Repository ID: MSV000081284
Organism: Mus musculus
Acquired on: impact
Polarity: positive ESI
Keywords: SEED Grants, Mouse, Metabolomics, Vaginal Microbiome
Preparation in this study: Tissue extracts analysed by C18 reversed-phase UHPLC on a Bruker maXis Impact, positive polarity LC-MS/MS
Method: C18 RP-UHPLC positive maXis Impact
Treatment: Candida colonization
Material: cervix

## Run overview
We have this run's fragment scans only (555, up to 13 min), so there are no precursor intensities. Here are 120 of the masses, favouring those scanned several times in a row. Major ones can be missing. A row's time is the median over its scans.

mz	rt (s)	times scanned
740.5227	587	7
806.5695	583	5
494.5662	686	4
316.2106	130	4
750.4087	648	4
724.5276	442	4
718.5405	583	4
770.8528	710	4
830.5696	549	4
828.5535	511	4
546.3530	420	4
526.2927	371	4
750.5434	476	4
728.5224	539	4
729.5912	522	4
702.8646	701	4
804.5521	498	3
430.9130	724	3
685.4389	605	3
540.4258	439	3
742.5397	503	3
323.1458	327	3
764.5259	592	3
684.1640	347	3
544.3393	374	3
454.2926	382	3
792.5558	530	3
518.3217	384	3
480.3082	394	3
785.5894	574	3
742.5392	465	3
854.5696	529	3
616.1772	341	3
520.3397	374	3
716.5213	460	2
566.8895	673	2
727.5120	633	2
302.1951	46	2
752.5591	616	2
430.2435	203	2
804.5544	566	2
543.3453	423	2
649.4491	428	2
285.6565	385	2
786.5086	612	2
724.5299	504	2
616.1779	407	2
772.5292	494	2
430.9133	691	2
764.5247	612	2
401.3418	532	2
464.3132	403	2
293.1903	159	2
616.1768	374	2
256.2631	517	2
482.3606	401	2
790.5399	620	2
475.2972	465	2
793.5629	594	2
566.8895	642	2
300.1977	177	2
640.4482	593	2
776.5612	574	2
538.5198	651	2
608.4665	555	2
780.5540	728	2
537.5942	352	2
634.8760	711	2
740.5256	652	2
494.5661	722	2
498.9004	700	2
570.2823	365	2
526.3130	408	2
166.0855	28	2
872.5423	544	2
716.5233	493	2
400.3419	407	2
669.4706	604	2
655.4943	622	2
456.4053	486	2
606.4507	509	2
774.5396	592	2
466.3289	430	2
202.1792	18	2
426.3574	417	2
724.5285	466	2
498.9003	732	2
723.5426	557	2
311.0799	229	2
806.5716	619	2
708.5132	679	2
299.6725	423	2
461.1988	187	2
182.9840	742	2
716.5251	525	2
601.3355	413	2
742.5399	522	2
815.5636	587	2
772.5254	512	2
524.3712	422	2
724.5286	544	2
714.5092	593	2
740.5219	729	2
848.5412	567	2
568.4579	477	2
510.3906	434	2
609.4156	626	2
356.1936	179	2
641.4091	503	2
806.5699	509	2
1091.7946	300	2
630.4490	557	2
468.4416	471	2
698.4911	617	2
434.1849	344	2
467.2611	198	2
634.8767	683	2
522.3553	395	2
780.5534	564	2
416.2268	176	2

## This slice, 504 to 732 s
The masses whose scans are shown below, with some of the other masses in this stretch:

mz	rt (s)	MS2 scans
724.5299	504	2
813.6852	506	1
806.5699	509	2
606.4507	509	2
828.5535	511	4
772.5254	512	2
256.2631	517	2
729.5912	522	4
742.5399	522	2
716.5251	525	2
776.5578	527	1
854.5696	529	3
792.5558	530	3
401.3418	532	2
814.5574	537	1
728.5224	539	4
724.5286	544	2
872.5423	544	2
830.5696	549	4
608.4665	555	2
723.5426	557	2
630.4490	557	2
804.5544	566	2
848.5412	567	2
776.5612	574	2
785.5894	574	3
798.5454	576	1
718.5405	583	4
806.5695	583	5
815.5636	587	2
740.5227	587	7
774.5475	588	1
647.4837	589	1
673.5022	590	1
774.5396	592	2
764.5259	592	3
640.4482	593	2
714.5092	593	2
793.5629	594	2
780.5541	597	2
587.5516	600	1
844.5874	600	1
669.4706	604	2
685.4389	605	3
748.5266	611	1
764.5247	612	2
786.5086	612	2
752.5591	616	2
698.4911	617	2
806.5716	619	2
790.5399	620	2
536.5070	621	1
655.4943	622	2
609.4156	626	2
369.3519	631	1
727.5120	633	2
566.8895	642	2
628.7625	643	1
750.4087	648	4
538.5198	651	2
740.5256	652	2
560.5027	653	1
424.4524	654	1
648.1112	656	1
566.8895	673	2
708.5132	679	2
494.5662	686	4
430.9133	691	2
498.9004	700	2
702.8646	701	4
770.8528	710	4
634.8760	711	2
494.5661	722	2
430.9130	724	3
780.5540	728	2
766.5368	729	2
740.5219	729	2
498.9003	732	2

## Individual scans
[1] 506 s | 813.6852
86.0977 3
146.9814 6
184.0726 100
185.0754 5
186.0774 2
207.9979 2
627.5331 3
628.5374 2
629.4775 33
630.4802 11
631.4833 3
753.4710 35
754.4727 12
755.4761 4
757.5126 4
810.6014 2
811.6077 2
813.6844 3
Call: [M+H]+ of SM 42:2;O2, C47H93N2O6P. (p = 0.92)

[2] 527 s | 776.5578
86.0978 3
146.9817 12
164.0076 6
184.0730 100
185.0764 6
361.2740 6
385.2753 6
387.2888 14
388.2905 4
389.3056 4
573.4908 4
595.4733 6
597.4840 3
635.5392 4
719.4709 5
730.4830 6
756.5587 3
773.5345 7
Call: Ion formula C45H79NO7P+; adduct and structure open. (p = 0.92).
Peak formulas, by exact mass:
  635.5392 = C43H71O3+ loss of C2H8NO4P
  595.4733 = C39H63O4+ loss of C6H16NO3P
  389.3056 = C25H41O3+
  387.2888 = C25H39O3+
  361.2740 = C23H37O3+

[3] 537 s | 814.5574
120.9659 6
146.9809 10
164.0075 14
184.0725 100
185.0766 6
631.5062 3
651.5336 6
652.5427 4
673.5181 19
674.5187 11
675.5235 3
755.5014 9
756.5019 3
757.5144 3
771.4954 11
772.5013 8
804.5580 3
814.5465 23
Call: Ion formula probably C44H81NO10P+. (p = 0.85).
Peak formulas, by exact mass:
  673.5181 = C38H74O7P+ loss of C6H7NO3
Possible structures (probability):
  0.09 p-isopgf2-pc, CCCCCCCCCCCCCCCC(=O)OCC(COP(=O)([O-])OCC[N+](C)(C)C)OC(=O)CCCC=CCC1C(O)CC(O)C1C=CC(O)CCCCC as [M+H-H2O]+
  0.04 CCCCCCCCCCCCCCC=COCC(COP(=O)([O-])OCC[N+](C)(C)C)OC(=O)CCCC=CCC1C(O)CC(=O)C1C=CC(O)CCCCC as [M+H]+
  0.87 none of these

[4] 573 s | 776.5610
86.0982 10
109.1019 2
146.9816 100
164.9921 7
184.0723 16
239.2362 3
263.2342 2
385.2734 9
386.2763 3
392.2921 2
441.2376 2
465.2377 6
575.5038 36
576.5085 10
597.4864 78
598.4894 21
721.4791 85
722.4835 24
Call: Ion formula probably C45H79NO7P+. Much of the strong signal is not assigned to this ion.

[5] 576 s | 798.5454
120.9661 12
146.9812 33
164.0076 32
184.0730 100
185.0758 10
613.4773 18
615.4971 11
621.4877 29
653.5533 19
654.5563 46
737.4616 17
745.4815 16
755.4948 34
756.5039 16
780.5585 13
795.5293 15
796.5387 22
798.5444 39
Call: Unassigned.

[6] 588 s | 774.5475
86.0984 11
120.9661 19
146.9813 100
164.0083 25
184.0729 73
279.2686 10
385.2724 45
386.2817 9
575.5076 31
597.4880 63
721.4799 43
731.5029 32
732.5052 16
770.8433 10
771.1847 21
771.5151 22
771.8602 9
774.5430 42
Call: Ion formula probably C45H77NO7P+. A better scan would help confirm this. (p = 0.60).
Peak formulas, by exact mass:
  774.5430 = C45H77NO7P+ precursor
  731.5029 = C43H72O7P+ loss of C2H5N
  575.5076 = C40H65NO+•
  279.2686 = C19H35O+

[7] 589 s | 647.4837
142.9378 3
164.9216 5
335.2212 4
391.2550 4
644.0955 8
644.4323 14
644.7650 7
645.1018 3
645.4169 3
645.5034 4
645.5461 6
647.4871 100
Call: Ion formula probably C37H68NaO7+. A better scan would help confirm this.

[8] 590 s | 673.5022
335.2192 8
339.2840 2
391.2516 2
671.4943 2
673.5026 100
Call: Ion formula probably C39H70NaO7+.
Peak formulas, by exact mass:
  673.5026 = C39H70NaO7+ precursor
  335.2192 = C18H32NaO4+

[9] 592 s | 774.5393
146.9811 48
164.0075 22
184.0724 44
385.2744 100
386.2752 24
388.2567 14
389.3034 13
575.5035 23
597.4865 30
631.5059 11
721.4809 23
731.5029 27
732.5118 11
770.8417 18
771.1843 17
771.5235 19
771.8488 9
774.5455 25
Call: Ion formula probably C45H77NO7P+. A better scan would help confirm this. (p = 0.72).
Peak formulas, by exact mass:
  774.5455 = C45H77NO7P+ precursor
  732.5118 = C43H73O7P+•
  731.5029 = C43H72O7P+ loss of C2H5N
  575.5035 = C37H67O4+ loss of C8H10NO3P
  389.3034 = C25H41O3+
  385.2744 = C25H37O3+

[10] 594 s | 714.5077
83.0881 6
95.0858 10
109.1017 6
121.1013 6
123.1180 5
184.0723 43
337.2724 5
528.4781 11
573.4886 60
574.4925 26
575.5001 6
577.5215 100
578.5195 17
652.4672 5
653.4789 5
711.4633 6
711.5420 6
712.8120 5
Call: Ion formula C39H73NO8P+; adduct and structure open. (p = 1.00).
Peak formulas, by exact mass:
  652.4672 = C37H67NO6P+ loss of C2H6O2
  577.5215 = C37H69O4+ loss of C2H4NO4P
  575.5001 = C37H67O4+ loss of C2H6NO4P
  573.4886 = C37H65O4+ loss of C2H8NO4P
  528.4781 = C35H62NO2+ loss of C4H11O6P
  337.2724 = C21H37O3+
  121.1013 = C9H13+
  109.1017 = C8H13+
  95.0858 = C7H11+

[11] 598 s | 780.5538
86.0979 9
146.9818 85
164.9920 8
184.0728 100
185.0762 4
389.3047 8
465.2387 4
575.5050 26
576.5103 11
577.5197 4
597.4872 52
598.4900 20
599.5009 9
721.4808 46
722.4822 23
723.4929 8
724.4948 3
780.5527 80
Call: Ion formula probably C42H80NNaO8P+. (p = 0.62). Likely class: Glycerophospholipids.
Peak formulas, by exact mass:
  780.5527 = C42H80NNaO8P+ precursor
  723.4929 = C39H73NaO8P+ loss of C3H7N
  721.4808 = C39H71NaO8P+ loss of C3H9N
  575.5050 = C37H67O4+
  465.2387 = C23H39NaO6P+
  389.3047 = C25H41O3+
  164.9920 = C2H7NaO5P+
  146.9818 = C2H5NaO4P+

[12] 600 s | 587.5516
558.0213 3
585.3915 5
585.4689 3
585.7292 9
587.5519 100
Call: Ion formula probably C36H72N2NaO2+. Another ion of the same compound would help confirm this.

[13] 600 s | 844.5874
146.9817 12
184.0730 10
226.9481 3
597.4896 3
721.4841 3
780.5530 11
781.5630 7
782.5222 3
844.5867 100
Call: Ion formula probably C47H84NNaO8P+. (p = 0.74).
Peak formulas, by exact mass:
  844.5867 = C47H84NNaO8P+ precursor
  721.4841 = C41H70O8P+ loss of C6H14NNa
  597.4896 = C39H65O4+
  146.9817 = C2H5NaO4P+

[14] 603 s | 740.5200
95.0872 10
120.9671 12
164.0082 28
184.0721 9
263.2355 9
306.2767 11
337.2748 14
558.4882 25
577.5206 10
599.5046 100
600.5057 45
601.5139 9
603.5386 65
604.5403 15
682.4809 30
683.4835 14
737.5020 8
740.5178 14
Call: Ion formula C41H75NO8P+; adduct and structure open. (p = 0.99). Likely class: Glycerophospholipids.
Peak formulas, by exact mass:
  682.4809 = C38H69NO7P+ loss of C3H6O
  599.5046 = C39H67O4+ loss of C2H8NO4P
  577.5206 = C37H69O4+ loss of C4H6NO4P
  558.4882 = C36H64NO3+ loss of C5H11O5P
  337.2748 = C21H37O3+
  263.2355 = C18H31O+

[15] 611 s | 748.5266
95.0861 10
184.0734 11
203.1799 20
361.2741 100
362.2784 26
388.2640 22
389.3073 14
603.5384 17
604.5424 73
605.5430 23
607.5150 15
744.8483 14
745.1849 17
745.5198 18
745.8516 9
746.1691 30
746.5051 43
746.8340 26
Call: Ion formula C43H75NO7P+; adduct and structure open. (p = 0.98). Likely class: Glycerophospholipids.
Peak formulas, by exact mass:
  604.5424 = C42H70NO+ loss of CH5O6P
  603.5384 = C42H69NO+•
  388.2640 = C27H34NO+
  361.2741 = C23H37O3+
  203.1799 = C15H23+
  95.0861 = C7H11+

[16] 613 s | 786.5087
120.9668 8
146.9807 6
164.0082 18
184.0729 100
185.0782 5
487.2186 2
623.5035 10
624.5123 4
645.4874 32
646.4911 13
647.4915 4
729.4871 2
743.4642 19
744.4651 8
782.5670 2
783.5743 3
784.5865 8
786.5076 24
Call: Ion formula probably C43H74NNaO8P+. (p = 0.52). Likely class: Glycerophospholipids.
Peak formulas, by exact mass:
  786.5076 = C43H74NNaO8P+ precursor
  743.4642 = C41H69NaO8P+ loss of C2H5N
  164.0082 = C2H8NNaO4P+
  146.9807 = C2H5NaO4P+

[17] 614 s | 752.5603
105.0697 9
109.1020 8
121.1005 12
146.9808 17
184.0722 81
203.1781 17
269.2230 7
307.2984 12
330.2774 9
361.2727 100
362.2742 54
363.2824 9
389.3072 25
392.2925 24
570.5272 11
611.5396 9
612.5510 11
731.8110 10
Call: Ion formula C43H79NO7P+; adduct and structure open. (p = 1.00).
Peak formulas, by exact mass:
  612.5510 = C37H75NO3P+ loss of C6H4O4
  611.5396 = C41H71O3+ loss of C2H8NO4P
  361.2727 = C23H37O3+
  330.2774 = C22H36NO+
  307.2984 = C21H39O+
  203.1781 = C15H23+
  121.1005 = C9H13+
  109.1020 = C8H13+
  105.0697 = C8H9+

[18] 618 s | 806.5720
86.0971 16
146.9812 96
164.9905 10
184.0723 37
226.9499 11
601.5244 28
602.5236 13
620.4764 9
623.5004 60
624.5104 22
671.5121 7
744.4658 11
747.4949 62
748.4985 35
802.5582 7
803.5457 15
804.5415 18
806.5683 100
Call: Ion formula C46H81NO8P+; adduct and structure open. A better scan would help confirm this. (p = 0.90).
Peak formulas, by exact mass:
  806.5683 = C46H81NO8P+ precursor
  748.4985 = C43H73O8P+•
  747.4949 = C43H72O8P+ loss of C3H9N
  602.5236 = C35H73NO4P+
  86.0971 = C5H12N+

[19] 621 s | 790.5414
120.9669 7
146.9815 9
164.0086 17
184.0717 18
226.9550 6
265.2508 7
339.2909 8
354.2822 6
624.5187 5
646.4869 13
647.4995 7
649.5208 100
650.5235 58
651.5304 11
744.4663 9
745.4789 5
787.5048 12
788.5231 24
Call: Ion formula C45H77NO8P+; adduct and structure open. (p = 0.99).
Peak formulas, by exact mass:
  745.4789 = C43H70O8P+ loss of C2H7N
  651.5304 = C43H71O4+ loss of C2H6NO4P
  649.5208 = C43H69O4+ loss of C2H8NO4P
  339.2909 = C21H39O3+
  265.2508 = C18H33O+

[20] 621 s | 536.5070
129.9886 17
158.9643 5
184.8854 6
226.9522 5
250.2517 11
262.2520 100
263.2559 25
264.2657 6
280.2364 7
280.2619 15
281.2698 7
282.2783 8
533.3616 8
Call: Tentatively the lipid Cer 34:2;O2 (C34H65NO3, [M+H]+). (p = 0.53).
Peak formulas, by exact mass:
  282.2783 = C18H36NO+
  280.2619 = C18H34NO+
  262.2520 = C18H32N+
  250.2517 = C17H32N+

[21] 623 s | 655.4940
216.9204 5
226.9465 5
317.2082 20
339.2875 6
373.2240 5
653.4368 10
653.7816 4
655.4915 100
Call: Ion formula probably C39H68NaO6+. A better scan would help confirm this.

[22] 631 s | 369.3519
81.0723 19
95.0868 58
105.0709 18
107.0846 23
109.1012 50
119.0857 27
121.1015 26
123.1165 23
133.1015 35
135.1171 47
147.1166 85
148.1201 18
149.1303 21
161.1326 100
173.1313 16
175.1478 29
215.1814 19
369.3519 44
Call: Ion C27H45+, likely [M+H-2H2O]+ of C27H48O2; structure open. (p = 0.83). Likely class: Steroids and steroid derivatives.
Peak formulas, by exact mass:
  369.3519 = C27H45+ precursor
  175.1478 = C13H19+ loss of C14H26
  173.1313 = C13H17+ loss of C14H28
  161.1326 = C12H17+
  147.1166 = C11H15+
  135.1171 = C10H15+
  133.1015 = C10H13+
  123.1165 = C9H15+
  121.1015 = C9H13+
  119.0857 = C9H11+
  109.1012 = C8H13+
  107.0846 = C8H11+
Possible structures for C27H48O2 [M+H-2H2O]+ (probability):
  0.13 5-beta-cholestan-3-beta,6-beta-diol, CC(C)CCCC(C)C1CCC2C3CC(O)C4CC(O)CCC4(C)C3CCC12C
  0.06 CC(C)CCCC(C)C1CCC2C3CCC4CC(O)CC(O)C4(C)C3CCC12C
  0.05 5beta-cholestane-3alpha,7alpha-diol, CC(C)CCCC(C)C1CCC2C3C(O)CC4CC(O)CCC4(C)C3CCC12C
  0.05 5alpha-Hydroxycholesterol, CC(C)CCCC(C)C1CCC2C3CCC4(O)CC(O)CCC4(C)C3CCC12C
  0.71 none of these

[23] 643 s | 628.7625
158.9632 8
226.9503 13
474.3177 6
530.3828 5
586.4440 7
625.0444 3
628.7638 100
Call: Likely inorganic or metal-containing ion. A better scan would help confirm this. (p = 0.78)

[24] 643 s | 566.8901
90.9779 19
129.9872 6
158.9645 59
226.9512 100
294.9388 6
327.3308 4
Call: Likely salt cluster ion. (p = 0.80)

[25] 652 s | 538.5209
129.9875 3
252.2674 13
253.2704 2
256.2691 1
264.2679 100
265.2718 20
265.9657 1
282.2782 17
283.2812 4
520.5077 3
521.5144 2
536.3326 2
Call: Fragments are those of a ceramide. Mass fits Cer 18:1;O2/16:0, C34H67NO3, as [M+H]+.
Peak formulas, by exact mass:
  282.2782 = C18H36NO+
  264.2679 = C18H34N+
  252.2674 = C17H34N+

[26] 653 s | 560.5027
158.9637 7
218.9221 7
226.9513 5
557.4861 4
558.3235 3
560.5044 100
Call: Comes out with scan 25, and together they fit one molecule, C34H67NO3, as [M+H]+ there and [M+Na]+ here. That would make the ion C34H67NNaO3+.

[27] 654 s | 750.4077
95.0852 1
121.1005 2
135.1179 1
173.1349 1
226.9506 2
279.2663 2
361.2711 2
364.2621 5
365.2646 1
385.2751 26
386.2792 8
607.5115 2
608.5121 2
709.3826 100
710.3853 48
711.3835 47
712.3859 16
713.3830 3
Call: Tentative formulas, best first: C39H60NO13+, score 0.19.

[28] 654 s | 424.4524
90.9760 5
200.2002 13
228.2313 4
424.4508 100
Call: [M+H]+ of C28H57NO; a weak lead is N-hexadecyldodecanamide, CCCCCCCCCCCCCCCCNC(=O)CCCCCCCCCCC or something close to it. A better scan would help confirm this. (p = 0.51).
Peak formulas, by exact mass:
  424.4508 = C28H58NO+ precursor
  228.2313 = C14H30NO+ loss of C14H28
  200.2002 = C12H26NO+
Possible structures for C28H57NO [M+H]+ (probability):
  0.37 N-hexadecyldodecanamide, CCCCCCCCCCCCCCCCNC(=O)CCCCCCCCCCC
  0.11 N-dodecylhexadecanamide, CCCCCCCCCCCCCCCC(=O)NCCCCCCCCCCCC
  0.06 N-octadecyldecanamide, CCCCCCCCCCCCCCCCCCNC(=O)CCCCCCCCC
  0.03 N-octylicosanamide, CCCCCCCCCCCCCCCCCCCC(=O)NCCCCCCCC
  0.03 N-tetradecyltetradecanamide, CCCCCCCCCCCCCCNC(=O)CCCCCCCCCCCCC
  0.40 none of these

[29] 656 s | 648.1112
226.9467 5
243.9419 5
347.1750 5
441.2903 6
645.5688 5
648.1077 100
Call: Likely inorganic or metal-containing ion. A better scan would help confirm this. (p = 0.78)

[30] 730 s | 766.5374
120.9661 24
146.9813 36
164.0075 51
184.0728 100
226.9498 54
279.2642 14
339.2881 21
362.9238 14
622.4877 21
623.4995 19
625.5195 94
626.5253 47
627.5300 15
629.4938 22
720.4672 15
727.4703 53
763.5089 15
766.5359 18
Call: Ion formula C43H77NO8P+; adduct and structure open. (p = 0.98).
Peak formulas, by exact mass:
  766.5359 = C43H77NO8P+ precursor
  720.4672 = C41H69O8P+•
  629.4938 = C39H68NO3P+•
  625.5195 = C41H69O4+ loss of C2H8NO4P
  339.2881 = C21H39O3+

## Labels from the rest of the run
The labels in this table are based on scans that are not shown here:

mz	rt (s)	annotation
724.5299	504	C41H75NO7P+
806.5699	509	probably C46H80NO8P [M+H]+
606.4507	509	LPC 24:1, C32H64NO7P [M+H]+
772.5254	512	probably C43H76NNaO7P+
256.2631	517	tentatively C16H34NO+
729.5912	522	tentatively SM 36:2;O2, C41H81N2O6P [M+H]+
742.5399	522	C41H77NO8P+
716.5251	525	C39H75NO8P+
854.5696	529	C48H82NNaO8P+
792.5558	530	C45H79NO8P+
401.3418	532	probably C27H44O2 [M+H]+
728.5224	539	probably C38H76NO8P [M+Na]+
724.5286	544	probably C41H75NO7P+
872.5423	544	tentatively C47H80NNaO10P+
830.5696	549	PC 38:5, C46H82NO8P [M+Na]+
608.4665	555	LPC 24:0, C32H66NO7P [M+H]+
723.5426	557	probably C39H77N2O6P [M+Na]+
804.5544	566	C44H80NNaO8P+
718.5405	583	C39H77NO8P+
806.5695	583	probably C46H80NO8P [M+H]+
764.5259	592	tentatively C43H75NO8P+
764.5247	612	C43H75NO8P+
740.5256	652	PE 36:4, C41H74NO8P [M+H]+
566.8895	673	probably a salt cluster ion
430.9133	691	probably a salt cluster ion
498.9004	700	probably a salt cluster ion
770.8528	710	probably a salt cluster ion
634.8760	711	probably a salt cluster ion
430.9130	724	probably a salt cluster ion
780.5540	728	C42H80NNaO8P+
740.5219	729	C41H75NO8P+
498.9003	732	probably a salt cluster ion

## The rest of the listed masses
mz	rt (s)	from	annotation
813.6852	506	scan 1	SM 42:2;O2, C47H93N2O6P [M+H]+
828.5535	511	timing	probably [M+Na]+ of the molecule that gives 806.5699 (C46H80NO8P)
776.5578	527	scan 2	C45H79NO7P+
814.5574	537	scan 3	tentatively C44H81NO10P+
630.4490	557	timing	probably [M+Na]+ of the molecule that gives 608.4665 (LPC 24:0)
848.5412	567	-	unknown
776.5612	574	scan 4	tentatively C45H79NO7P+ (the spectrum may be mixed)
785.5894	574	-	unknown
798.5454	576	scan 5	unknown
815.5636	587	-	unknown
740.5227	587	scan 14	C41H75NO8P+
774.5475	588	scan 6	tentatively C45H77NO7P+
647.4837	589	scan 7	tentatively C37H68NaO7+
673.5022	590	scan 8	tentatively C39H70NaO7+
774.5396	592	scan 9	tentatively C45H77NO7P+
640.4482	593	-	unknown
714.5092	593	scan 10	C39H73NO8P+
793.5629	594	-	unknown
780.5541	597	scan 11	tentatively C42H80NNaO8P+
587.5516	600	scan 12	tentatively C36H72N2NaO2+
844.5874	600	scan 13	tentatively C47H84NNaO8P+
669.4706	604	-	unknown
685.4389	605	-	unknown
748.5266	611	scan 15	C43H75NO7P+
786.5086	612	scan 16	tentatively C43H74NNaO8P+
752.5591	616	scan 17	C43H79NO7P+
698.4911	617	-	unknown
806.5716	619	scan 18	probably C46H81NO8P+
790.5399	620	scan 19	C45H77NO8P+
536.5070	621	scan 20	tentatively Cer 34:2;O2, C34H65NO3 [M+H]+
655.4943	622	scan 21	tentatively C39H68NaO6+
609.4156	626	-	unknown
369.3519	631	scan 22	probably C27H48O2 [M+H-2H2O]+
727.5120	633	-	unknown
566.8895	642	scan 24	probably a salt cluster ion
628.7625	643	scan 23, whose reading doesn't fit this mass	unknown
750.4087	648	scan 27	unknown
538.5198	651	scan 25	Cer 18:1;O2/16:0, C34H67NO3 [M+H]+
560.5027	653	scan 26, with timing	probably [M+Na]+ of the molecule that gives 538.5198 (Cer 18:1;O2/16:0)
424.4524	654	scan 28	tentatively N-hexadecyldodecanamide or an isomer, C28H57NO [M+H]+
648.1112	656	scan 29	probably an inorganic or metal-containing ion
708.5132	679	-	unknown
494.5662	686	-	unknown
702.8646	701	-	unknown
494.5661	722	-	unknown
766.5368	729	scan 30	C43H77NO8P+

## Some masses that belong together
- At 509 s, 2 masses probably come from one molecule, C46H80NO8P: 806.5699 [M+H]+ and 828.5535 [M+Na]+.
- At 555 s, 2 masses probably come from one molecule, LPC 24:0 (C32H66NO7P): 608.4665 [M+H]+ and 630.4490 [M+Na]+.
- At 651 s, 2 masses probably come from one molecule, Cer 18:1;O2/16:0 (C34H67NO3): 538.5198 [M+H]+ and 560.5027 [M+Na]+.